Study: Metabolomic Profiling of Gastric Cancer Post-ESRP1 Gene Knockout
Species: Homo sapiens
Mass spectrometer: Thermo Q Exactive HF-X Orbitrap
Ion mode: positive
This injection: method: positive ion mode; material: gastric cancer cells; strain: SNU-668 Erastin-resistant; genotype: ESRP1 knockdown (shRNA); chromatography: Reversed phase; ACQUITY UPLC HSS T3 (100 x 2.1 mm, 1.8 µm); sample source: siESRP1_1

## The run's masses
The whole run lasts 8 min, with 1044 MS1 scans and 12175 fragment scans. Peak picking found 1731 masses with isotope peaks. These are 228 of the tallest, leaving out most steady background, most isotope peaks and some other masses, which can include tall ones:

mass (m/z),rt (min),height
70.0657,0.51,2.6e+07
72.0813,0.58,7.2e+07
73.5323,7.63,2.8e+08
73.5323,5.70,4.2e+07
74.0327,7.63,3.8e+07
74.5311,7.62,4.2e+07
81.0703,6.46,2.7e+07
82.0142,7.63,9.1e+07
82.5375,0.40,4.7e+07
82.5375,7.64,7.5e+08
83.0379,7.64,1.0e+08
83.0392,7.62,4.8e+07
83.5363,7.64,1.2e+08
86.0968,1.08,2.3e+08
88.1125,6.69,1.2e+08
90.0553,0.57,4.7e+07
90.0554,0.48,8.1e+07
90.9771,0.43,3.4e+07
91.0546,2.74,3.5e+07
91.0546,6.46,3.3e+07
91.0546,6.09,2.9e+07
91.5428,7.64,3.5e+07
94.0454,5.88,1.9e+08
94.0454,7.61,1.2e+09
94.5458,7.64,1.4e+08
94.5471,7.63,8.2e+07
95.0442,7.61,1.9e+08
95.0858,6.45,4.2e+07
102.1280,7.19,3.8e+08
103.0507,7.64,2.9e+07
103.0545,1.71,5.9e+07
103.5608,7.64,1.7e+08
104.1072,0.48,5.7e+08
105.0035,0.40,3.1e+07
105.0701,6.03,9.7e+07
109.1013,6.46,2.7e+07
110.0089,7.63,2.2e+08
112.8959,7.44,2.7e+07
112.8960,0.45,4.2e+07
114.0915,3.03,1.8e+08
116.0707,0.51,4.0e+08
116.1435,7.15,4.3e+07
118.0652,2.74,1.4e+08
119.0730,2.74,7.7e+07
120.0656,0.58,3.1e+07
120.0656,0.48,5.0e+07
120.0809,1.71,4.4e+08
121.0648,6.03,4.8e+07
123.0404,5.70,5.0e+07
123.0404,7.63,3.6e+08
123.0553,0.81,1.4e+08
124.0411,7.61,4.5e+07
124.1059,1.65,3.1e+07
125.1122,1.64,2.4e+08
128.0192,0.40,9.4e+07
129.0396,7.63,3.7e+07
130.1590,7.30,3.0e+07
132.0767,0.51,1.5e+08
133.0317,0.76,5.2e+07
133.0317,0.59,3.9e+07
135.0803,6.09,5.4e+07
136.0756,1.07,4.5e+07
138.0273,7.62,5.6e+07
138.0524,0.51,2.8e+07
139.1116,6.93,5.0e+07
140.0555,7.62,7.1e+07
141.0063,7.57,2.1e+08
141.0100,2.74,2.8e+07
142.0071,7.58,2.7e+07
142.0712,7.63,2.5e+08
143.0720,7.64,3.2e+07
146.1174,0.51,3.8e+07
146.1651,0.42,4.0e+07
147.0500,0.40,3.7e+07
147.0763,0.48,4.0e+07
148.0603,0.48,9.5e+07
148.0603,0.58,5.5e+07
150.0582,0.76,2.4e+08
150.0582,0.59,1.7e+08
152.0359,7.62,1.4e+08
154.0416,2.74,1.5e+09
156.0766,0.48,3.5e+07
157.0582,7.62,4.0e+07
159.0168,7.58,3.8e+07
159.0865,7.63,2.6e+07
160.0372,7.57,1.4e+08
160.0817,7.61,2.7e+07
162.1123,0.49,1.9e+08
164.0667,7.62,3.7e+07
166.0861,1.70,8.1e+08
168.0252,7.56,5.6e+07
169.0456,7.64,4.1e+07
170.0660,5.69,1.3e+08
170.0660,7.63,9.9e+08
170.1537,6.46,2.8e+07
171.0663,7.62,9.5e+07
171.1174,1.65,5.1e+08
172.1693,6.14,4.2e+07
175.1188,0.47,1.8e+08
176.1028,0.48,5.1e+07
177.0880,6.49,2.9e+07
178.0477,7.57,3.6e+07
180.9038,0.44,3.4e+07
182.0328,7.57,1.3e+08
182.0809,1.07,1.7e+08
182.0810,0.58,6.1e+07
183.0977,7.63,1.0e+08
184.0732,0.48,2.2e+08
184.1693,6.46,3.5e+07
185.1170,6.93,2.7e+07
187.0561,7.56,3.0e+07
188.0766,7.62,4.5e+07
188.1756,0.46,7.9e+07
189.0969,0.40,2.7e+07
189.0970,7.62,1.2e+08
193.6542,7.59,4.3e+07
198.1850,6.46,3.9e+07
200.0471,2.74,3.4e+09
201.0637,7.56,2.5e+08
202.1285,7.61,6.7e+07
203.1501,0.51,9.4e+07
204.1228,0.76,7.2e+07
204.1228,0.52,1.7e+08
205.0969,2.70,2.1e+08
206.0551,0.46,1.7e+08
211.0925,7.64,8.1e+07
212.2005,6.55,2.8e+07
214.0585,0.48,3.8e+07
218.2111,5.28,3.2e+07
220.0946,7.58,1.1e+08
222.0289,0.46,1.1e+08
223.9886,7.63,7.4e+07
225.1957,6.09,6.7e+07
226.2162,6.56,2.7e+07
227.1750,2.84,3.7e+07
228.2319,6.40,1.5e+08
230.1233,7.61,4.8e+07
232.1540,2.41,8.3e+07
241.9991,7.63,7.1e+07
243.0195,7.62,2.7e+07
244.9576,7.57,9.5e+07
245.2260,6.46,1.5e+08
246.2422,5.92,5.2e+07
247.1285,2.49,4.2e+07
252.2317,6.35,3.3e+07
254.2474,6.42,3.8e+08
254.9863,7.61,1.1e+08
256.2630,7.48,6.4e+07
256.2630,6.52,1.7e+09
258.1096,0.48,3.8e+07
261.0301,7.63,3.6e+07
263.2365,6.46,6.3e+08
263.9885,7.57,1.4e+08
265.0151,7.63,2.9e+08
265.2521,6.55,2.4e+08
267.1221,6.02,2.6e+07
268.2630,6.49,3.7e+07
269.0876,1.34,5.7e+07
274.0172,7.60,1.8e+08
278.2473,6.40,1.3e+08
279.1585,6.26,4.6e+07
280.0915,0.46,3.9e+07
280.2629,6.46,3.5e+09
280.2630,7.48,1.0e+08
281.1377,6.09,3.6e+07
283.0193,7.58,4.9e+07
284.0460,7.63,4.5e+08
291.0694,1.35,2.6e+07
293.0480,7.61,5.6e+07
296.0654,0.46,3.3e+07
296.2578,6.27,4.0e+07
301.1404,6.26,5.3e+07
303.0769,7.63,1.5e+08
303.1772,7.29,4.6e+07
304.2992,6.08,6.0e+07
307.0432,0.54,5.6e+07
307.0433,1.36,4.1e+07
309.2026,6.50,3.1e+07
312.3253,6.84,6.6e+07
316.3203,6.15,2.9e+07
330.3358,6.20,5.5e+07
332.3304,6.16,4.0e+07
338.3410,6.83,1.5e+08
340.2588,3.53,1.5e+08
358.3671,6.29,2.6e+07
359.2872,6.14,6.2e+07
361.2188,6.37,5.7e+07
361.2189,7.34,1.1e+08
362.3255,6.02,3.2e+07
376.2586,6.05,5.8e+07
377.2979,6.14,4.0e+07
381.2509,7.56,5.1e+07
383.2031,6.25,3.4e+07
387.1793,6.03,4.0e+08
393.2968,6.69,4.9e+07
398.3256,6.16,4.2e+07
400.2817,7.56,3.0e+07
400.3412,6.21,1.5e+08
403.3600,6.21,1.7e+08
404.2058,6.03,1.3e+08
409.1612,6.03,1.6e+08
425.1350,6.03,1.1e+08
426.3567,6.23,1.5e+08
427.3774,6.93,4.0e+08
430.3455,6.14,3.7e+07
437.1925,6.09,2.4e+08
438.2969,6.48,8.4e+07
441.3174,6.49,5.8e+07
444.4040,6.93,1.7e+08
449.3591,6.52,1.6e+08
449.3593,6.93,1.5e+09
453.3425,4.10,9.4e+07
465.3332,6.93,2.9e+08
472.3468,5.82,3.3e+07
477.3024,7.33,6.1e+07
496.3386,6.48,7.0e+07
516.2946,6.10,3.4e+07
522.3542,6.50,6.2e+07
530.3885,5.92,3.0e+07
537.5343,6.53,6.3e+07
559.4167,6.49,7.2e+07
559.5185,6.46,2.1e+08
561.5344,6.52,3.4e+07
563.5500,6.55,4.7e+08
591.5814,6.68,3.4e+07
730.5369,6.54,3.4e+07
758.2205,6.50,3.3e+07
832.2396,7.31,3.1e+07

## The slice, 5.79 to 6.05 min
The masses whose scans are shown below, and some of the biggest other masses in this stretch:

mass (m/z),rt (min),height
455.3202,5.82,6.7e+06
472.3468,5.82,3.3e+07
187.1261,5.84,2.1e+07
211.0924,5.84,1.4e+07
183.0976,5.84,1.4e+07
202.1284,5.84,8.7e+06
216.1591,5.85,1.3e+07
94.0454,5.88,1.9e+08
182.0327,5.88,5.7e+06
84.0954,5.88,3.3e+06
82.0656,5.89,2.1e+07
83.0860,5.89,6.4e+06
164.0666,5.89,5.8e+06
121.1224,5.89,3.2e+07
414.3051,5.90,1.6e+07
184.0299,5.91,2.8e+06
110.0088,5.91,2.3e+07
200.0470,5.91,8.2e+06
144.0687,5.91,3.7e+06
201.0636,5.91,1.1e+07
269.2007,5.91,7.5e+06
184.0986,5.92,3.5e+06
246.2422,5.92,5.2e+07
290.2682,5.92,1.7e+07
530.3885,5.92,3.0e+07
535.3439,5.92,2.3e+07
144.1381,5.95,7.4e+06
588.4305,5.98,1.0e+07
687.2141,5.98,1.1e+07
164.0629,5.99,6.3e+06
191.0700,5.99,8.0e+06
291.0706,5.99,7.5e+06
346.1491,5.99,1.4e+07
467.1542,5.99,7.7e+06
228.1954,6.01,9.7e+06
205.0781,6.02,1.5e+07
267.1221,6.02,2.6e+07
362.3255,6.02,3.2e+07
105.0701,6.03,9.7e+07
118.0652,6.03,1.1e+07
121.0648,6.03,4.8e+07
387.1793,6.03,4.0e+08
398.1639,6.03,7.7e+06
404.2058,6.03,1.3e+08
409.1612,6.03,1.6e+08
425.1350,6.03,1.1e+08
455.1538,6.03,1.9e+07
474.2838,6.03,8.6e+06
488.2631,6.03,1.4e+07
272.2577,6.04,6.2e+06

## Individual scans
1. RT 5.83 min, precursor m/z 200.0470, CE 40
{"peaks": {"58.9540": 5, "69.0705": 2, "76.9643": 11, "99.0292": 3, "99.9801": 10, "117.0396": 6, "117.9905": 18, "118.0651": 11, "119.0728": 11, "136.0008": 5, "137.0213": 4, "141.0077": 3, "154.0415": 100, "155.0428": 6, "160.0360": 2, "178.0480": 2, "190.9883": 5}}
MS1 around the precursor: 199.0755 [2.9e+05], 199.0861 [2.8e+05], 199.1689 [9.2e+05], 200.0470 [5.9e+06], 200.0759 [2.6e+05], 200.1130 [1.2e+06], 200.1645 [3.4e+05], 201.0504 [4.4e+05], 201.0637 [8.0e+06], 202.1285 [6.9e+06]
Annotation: [M+H]+ of C9H10ClNO2; best candidate, uncertain: Fenclonine, NC(Cc1ccc(Cl)cc1)C(=O)O. (p = 0.54).
Chance of each structure for C9H10ClNO2 [M+H]+:
  Fenclonine, NC(Cc1ccc(Cl)cc1)C(=O)O 0.54
  2-Chloro-phenylalanine, NC(Cc1ccccc1Cl)C(=O)O 0.07
  3-chloro-phenylalanine, NC(Cc1cccc(Cl)c1)C(=O)O 0.05
  something else 0.34
Peak assignments:
  m/z 118.0651 C8H8N+
  m/z 119.0728 C8H9N+•
  m/z 154.0415 C8H9ClN+

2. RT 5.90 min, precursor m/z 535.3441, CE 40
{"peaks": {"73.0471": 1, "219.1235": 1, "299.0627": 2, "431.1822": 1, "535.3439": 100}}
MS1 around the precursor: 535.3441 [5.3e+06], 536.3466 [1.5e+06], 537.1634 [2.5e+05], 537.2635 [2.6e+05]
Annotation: Likely siloxane background ion. This scan alone may not settle the call. (p = 0.93)

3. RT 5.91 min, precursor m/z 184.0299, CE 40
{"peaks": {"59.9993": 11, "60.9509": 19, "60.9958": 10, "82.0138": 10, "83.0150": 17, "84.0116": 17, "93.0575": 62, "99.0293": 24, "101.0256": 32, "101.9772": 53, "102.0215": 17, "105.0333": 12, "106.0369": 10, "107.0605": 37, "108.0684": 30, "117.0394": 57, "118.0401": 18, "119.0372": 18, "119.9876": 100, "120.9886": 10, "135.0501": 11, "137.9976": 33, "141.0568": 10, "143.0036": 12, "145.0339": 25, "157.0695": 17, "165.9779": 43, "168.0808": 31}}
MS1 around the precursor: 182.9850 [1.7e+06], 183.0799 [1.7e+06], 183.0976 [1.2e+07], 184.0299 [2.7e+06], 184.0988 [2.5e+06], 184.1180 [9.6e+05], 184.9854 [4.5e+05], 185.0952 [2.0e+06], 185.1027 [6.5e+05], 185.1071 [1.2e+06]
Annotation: Small ions: 107.0605 C6H7N2+. No confident formula. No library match. The spectrum may be mixed.

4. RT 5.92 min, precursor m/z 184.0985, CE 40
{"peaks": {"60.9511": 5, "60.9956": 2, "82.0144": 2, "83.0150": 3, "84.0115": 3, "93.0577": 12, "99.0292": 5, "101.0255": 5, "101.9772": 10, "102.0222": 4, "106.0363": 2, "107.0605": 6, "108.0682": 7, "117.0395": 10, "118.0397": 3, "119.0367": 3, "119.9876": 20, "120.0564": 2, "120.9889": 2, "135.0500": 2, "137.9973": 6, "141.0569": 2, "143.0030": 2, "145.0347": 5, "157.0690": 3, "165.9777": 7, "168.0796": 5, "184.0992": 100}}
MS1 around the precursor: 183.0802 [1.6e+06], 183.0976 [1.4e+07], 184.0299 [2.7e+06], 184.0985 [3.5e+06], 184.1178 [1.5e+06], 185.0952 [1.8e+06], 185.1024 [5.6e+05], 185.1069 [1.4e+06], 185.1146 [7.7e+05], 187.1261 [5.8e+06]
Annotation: Small ions: 107.0605 C6H7N2+. No confident formula. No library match. The spectrum may be mixed.

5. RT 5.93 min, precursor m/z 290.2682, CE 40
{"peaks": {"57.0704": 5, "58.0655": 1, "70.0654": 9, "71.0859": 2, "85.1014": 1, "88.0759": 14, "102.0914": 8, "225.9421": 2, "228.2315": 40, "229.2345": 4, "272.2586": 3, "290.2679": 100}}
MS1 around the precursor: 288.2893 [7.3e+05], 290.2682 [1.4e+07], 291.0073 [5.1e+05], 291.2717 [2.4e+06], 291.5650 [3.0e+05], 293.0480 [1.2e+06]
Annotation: [M+H]+ of C16H35NO3; probably 2-[decyl-[2-(2-hydroxyethoxy)ethyl]amino]ethanol, CCCCCCCCCCN(CCO)CCOCCO or a near isomer. (p = 0.71).
Peak assignments:
  m/z 57.0704 C4H9+
  m/z 70.0654 C4H8N+
  m/z 88.0759 C4H10NO+
  m/z 102.0914 C5H12NO+
  m/z 228.2315 C14H30NO+
  m/z 272.2586 C16H34NO2+
  m/z 290.2679 C16H36NO3+ (precursor)

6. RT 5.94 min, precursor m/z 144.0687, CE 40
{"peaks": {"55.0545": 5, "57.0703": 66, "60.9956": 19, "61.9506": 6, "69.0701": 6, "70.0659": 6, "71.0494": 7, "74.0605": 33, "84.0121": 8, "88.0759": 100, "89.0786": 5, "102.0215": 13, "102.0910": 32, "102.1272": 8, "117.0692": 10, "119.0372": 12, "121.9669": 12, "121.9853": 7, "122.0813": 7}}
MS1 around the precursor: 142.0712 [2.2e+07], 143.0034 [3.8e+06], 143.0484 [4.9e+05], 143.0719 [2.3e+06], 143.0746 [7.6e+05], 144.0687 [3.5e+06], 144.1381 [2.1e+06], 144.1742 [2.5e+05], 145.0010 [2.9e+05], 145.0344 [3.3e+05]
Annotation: Neutral losses: C3H6 to 102.0215. Small ions: 69.0701 C5H9+. No confident formula. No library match.

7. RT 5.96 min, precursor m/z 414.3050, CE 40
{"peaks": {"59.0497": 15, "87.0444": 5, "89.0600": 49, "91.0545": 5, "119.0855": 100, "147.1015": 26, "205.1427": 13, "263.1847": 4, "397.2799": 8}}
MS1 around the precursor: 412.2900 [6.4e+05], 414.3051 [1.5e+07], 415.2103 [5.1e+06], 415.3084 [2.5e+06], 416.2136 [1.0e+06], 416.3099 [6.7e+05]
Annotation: Ion C19H44NO8+, likely [M+NH4]+ of C19H40O8; structure open. (p = 0.77).
Peak assignments:
  m/z 59.0497 C3H7O+
  m/z 87.0444 C4H7O2+
  m/z 89.0600 C4H9O2+
  m/z 91.0545 C7H7+
  m/z 119.0855 C9H11+
  m/z 147.1015 C7H15O3+
  m/z 205.1427 C10H21O4+
  m/z 397.2799 C19H41O8+

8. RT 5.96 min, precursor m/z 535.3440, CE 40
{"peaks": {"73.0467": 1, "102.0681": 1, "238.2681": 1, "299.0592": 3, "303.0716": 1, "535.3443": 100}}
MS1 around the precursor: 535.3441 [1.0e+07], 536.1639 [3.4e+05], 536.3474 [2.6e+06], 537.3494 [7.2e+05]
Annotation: Ion formula C25H52NaO10+; adduct and structure open. This ion alone may not settle the call.

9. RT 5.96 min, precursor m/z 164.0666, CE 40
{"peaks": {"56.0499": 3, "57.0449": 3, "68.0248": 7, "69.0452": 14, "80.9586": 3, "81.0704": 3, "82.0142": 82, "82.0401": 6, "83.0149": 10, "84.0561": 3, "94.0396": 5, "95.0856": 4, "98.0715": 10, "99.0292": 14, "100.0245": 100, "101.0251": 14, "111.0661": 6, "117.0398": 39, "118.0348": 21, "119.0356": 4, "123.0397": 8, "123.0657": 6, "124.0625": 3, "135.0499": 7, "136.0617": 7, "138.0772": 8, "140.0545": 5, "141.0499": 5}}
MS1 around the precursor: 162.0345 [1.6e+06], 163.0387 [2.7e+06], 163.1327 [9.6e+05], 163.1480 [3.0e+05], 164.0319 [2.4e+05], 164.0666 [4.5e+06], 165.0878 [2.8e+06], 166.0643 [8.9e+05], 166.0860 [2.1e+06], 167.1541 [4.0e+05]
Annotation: Probably not a sample metabolite as such: magnesium adduct ion, MgC6H10N3O+. (p = 0.77)

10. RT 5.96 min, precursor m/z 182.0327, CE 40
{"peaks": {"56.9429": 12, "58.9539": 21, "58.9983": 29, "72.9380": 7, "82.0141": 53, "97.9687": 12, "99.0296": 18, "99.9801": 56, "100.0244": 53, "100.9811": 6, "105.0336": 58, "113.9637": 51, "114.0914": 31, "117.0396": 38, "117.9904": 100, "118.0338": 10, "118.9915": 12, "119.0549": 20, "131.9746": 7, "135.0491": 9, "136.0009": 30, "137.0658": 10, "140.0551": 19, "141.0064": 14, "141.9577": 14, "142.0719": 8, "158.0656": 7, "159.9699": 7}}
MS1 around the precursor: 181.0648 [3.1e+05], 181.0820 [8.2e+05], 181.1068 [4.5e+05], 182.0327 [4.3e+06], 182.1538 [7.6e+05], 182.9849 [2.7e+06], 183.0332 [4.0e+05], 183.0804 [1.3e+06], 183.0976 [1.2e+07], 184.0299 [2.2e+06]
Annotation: No confident formula. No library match.

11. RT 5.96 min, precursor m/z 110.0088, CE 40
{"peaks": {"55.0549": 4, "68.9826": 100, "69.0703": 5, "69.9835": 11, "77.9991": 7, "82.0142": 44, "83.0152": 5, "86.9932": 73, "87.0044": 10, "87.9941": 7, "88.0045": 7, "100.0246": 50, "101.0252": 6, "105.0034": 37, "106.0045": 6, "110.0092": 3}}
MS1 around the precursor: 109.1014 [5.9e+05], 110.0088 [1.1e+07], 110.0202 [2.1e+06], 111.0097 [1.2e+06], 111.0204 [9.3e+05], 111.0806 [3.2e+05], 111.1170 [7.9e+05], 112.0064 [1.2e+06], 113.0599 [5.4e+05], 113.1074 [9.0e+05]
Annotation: Probably not a sample metabolite as such: magnesium adduct ion, MgC3H4NO2+. (p = 0.96)

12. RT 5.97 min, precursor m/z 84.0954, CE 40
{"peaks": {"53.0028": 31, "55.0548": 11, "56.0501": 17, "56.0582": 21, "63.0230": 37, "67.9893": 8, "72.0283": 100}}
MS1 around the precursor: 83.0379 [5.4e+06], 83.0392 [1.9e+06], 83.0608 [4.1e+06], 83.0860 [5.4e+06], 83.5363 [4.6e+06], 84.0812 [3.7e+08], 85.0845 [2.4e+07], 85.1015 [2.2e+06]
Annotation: Small ions: 55.0548 C4H7+. No confident formula. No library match. The spectrum may be mixed.

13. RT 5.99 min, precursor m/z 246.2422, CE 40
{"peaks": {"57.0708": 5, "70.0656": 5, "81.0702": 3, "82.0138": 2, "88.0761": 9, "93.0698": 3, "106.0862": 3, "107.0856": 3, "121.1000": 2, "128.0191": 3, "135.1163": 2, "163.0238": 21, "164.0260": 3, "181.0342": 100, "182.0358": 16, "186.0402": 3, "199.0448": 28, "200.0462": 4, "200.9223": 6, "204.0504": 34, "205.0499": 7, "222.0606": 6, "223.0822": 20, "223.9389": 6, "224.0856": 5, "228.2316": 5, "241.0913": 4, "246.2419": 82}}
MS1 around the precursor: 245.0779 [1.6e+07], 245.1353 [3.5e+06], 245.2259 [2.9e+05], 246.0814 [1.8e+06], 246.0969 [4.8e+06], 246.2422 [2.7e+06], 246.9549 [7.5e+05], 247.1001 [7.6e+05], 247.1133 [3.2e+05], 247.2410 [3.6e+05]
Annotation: Ion formula C14H32NO2+; adduct and structure open. Some main peaks are unassigned, so the spectrum may be mixed. The spectrum may be mixed.

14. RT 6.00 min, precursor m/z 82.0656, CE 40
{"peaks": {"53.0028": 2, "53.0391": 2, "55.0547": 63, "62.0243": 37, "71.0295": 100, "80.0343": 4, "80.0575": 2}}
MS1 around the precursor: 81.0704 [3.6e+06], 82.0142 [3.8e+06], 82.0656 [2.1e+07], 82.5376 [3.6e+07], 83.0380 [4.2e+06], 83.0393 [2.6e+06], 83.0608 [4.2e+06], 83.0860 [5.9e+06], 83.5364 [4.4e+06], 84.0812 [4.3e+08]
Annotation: Neutral losses: HCN to 55.0547. Small ions: 55.0547 C4H7+. No confident formula. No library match. The spectrum may be mixed.

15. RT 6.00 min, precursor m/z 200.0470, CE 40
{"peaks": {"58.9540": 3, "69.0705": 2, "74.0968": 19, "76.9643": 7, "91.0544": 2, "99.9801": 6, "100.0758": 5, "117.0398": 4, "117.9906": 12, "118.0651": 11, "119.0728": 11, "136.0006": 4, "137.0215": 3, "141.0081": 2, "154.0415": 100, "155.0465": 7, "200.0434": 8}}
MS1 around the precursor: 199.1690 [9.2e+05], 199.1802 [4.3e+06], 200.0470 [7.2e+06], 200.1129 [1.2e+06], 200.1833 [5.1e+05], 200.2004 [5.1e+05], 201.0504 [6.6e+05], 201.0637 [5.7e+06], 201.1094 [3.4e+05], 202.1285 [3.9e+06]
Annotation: [M+H]+ of C9H10ClNO2; best candidate, uncertain: Fenclonine, NC(Cc1ccc(Cl)cc1)C(=O)O. (p = 0.53).
Chance of each structure for C9H10ClNO2 [M+H]+:
  Fenclonine, NC(Cc1ccc(Cl)cc1)C(=O)O 0.53
  2-Chloro-phenylalanine, NC(Cc1ccccc1Cl)C(=O)O 0.07
  3-chloro-phenylalanine, NC(Cc1cccc(Cl)c1)C(=O)O 0.05
  something else 0.35
Peak assignments:
  m/z 100.0758 C5H10NO+
  m/z 118.0651 C8H8N+
  m/z 119.0728 C8H9N+•
  m/z 154.0415 C8H9ClN+

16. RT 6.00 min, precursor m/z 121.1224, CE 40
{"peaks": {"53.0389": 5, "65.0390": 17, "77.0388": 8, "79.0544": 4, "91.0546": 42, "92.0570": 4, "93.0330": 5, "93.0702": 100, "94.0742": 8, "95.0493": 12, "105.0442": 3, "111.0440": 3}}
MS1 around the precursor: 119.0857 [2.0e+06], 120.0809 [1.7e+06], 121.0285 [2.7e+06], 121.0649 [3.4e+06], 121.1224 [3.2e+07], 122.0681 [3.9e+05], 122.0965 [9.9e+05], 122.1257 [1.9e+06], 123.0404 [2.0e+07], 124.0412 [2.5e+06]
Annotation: No confident formula. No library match.

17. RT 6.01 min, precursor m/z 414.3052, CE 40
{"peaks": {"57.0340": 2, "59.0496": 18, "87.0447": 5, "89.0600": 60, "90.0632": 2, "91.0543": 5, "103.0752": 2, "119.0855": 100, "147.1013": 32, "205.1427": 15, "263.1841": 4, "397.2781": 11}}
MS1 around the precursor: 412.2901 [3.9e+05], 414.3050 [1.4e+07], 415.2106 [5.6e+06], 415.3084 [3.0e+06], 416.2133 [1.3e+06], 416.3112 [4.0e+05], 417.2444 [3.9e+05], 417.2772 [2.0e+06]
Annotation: Ion C19H44NO8+, likely [M+NH4]+ of C19H40O8; structure open. (p = 0.77).
Peak assignments:
  m/z 59.0496 C3H7O+
  m/z 87.0447 C4H7O2+
  m/z 89.0600 C4H9O2+
  m/z 91.0543 C7H7+
  m/z 119.0855 C9H11+
  m/z 147.1013 C7H15O3+
  m/z 205.1427 C10H21O4+

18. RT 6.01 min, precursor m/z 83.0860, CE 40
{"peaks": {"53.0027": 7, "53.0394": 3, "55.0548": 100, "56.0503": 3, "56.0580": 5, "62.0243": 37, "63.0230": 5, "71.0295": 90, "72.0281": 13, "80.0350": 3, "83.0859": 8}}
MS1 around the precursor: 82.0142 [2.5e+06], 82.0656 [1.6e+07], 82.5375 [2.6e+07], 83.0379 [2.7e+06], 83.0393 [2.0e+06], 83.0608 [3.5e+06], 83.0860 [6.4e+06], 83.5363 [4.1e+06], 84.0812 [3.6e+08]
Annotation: Neutral losses: C2H4 to 55.0548. Small ions: 55.0548 C4H7+. No confident formula. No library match. The spectrum may be mixed.

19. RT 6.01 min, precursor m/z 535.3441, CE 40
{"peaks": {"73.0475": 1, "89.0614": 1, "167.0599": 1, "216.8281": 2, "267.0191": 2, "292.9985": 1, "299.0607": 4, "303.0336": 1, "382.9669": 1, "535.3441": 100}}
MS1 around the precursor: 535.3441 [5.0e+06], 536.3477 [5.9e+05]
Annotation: Ion formula C25H52NaO10+; adduct and structure open. This ion alone may not settle the call.

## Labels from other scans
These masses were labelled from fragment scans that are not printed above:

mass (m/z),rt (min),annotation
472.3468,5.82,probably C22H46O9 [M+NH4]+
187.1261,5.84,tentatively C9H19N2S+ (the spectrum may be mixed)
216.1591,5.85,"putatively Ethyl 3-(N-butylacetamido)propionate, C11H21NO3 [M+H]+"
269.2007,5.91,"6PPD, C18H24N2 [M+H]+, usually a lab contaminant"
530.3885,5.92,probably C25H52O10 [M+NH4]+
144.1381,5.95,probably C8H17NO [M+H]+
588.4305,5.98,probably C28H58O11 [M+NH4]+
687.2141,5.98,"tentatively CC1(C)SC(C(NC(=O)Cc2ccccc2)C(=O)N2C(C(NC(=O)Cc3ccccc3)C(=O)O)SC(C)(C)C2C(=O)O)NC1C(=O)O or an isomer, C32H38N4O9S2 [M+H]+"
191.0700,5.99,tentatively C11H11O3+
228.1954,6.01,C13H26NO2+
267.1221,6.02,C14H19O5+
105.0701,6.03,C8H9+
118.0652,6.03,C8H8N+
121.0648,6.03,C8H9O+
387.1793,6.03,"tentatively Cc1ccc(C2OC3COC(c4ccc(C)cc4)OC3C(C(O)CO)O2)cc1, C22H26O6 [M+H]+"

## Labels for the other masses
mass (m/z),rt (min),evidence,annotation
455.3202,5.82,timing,probably [M+H]+ of the molecule that gives 472.3468 (C22H46O9)
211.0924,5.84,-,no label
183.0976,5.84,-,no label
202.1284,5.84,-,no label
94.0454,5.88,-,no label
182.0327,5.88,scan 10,no label
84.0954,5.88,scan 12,no label
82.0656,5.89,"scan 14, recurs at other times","no label (perhaps background, or a peak's tail)"
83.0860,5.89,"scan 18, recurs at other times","no label (perhaps background, or a peak's tail)"
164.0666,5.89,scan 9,probably a magnesium adduct ion
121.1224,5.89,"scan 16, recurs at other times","no label (perhaps background, or a peak's tail)"
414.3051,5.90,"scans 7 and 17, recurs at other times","probably C19H40O8 [M+NH4]+ (perhaps background, or a peak's tail)"
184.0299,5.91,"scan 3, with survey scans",probably an isotope peak of 182.0327
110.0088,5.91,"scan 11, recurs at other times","probably a magnesium adduct ion (perhaps background, or a peak's tail)"
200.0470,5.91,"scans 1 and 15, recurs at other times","tentatively Fenclonine, C9H10ClNO2 [M+H]+, often an added standard (perhaps background, or a peak's tail)"
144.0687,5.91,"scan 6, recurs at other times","no label (perhaps background, or a peak's tail)"
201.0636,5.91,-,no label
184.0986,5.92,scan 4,no label
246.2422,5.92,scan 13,probably C14H32NO2+ (the spectrum may be mixed)
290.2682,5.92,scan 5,"likely 2-[decyl-[2-(2-hydroxyethoxy)ethyl]amino]ethanol or an isomer, C16H35NO3 [M+H]+, usually a lab contaminant"
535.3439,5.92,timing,probably [M+Na]+ of the molecule that gives 530.3885 (C25H52O10)
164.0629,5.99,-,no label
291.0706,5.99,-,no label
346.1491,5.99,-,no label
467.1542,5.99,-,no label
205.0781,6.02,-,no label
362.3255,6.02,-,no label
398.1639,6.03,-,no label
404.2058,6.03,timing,probably [M+NH4]+ of the molecule that gives 387.1793 (C22H26O6)
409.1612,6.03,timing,probably [M+Na]+ of the molecule that gives 387.1793 (C22H26O6)
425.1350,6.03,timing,probably [M+K]+ of the molecule that gives 387.1793 (C22H26O6)
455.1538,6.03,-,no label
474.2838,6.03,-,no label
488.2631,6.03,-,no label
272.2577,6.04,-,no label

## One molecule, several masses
- At 5.82 min, 2 masses probably come from one molecule, C22H46O9: 472.3468 [M+NH4]+ and 455.3202 [M+H]+.
- At 5.92 min, 2 masses probably come from one molecule, C25H52O10: 530.3885 [M+NH4]+ and 535.3439 [M+Na]+.
- At 6.03 min, 4 masses probably come from one molecule, tentatively Cc1ccc(C2OC3COC(c4ccc(C)cc4)OC3C(C(O)CO)O2)cc1 (C22H26O6): 387.1793 [M+H]+, 409.1612 [M+Na]+, 404.2058 [M+NH4]+ and 425.1350 [M+K]+.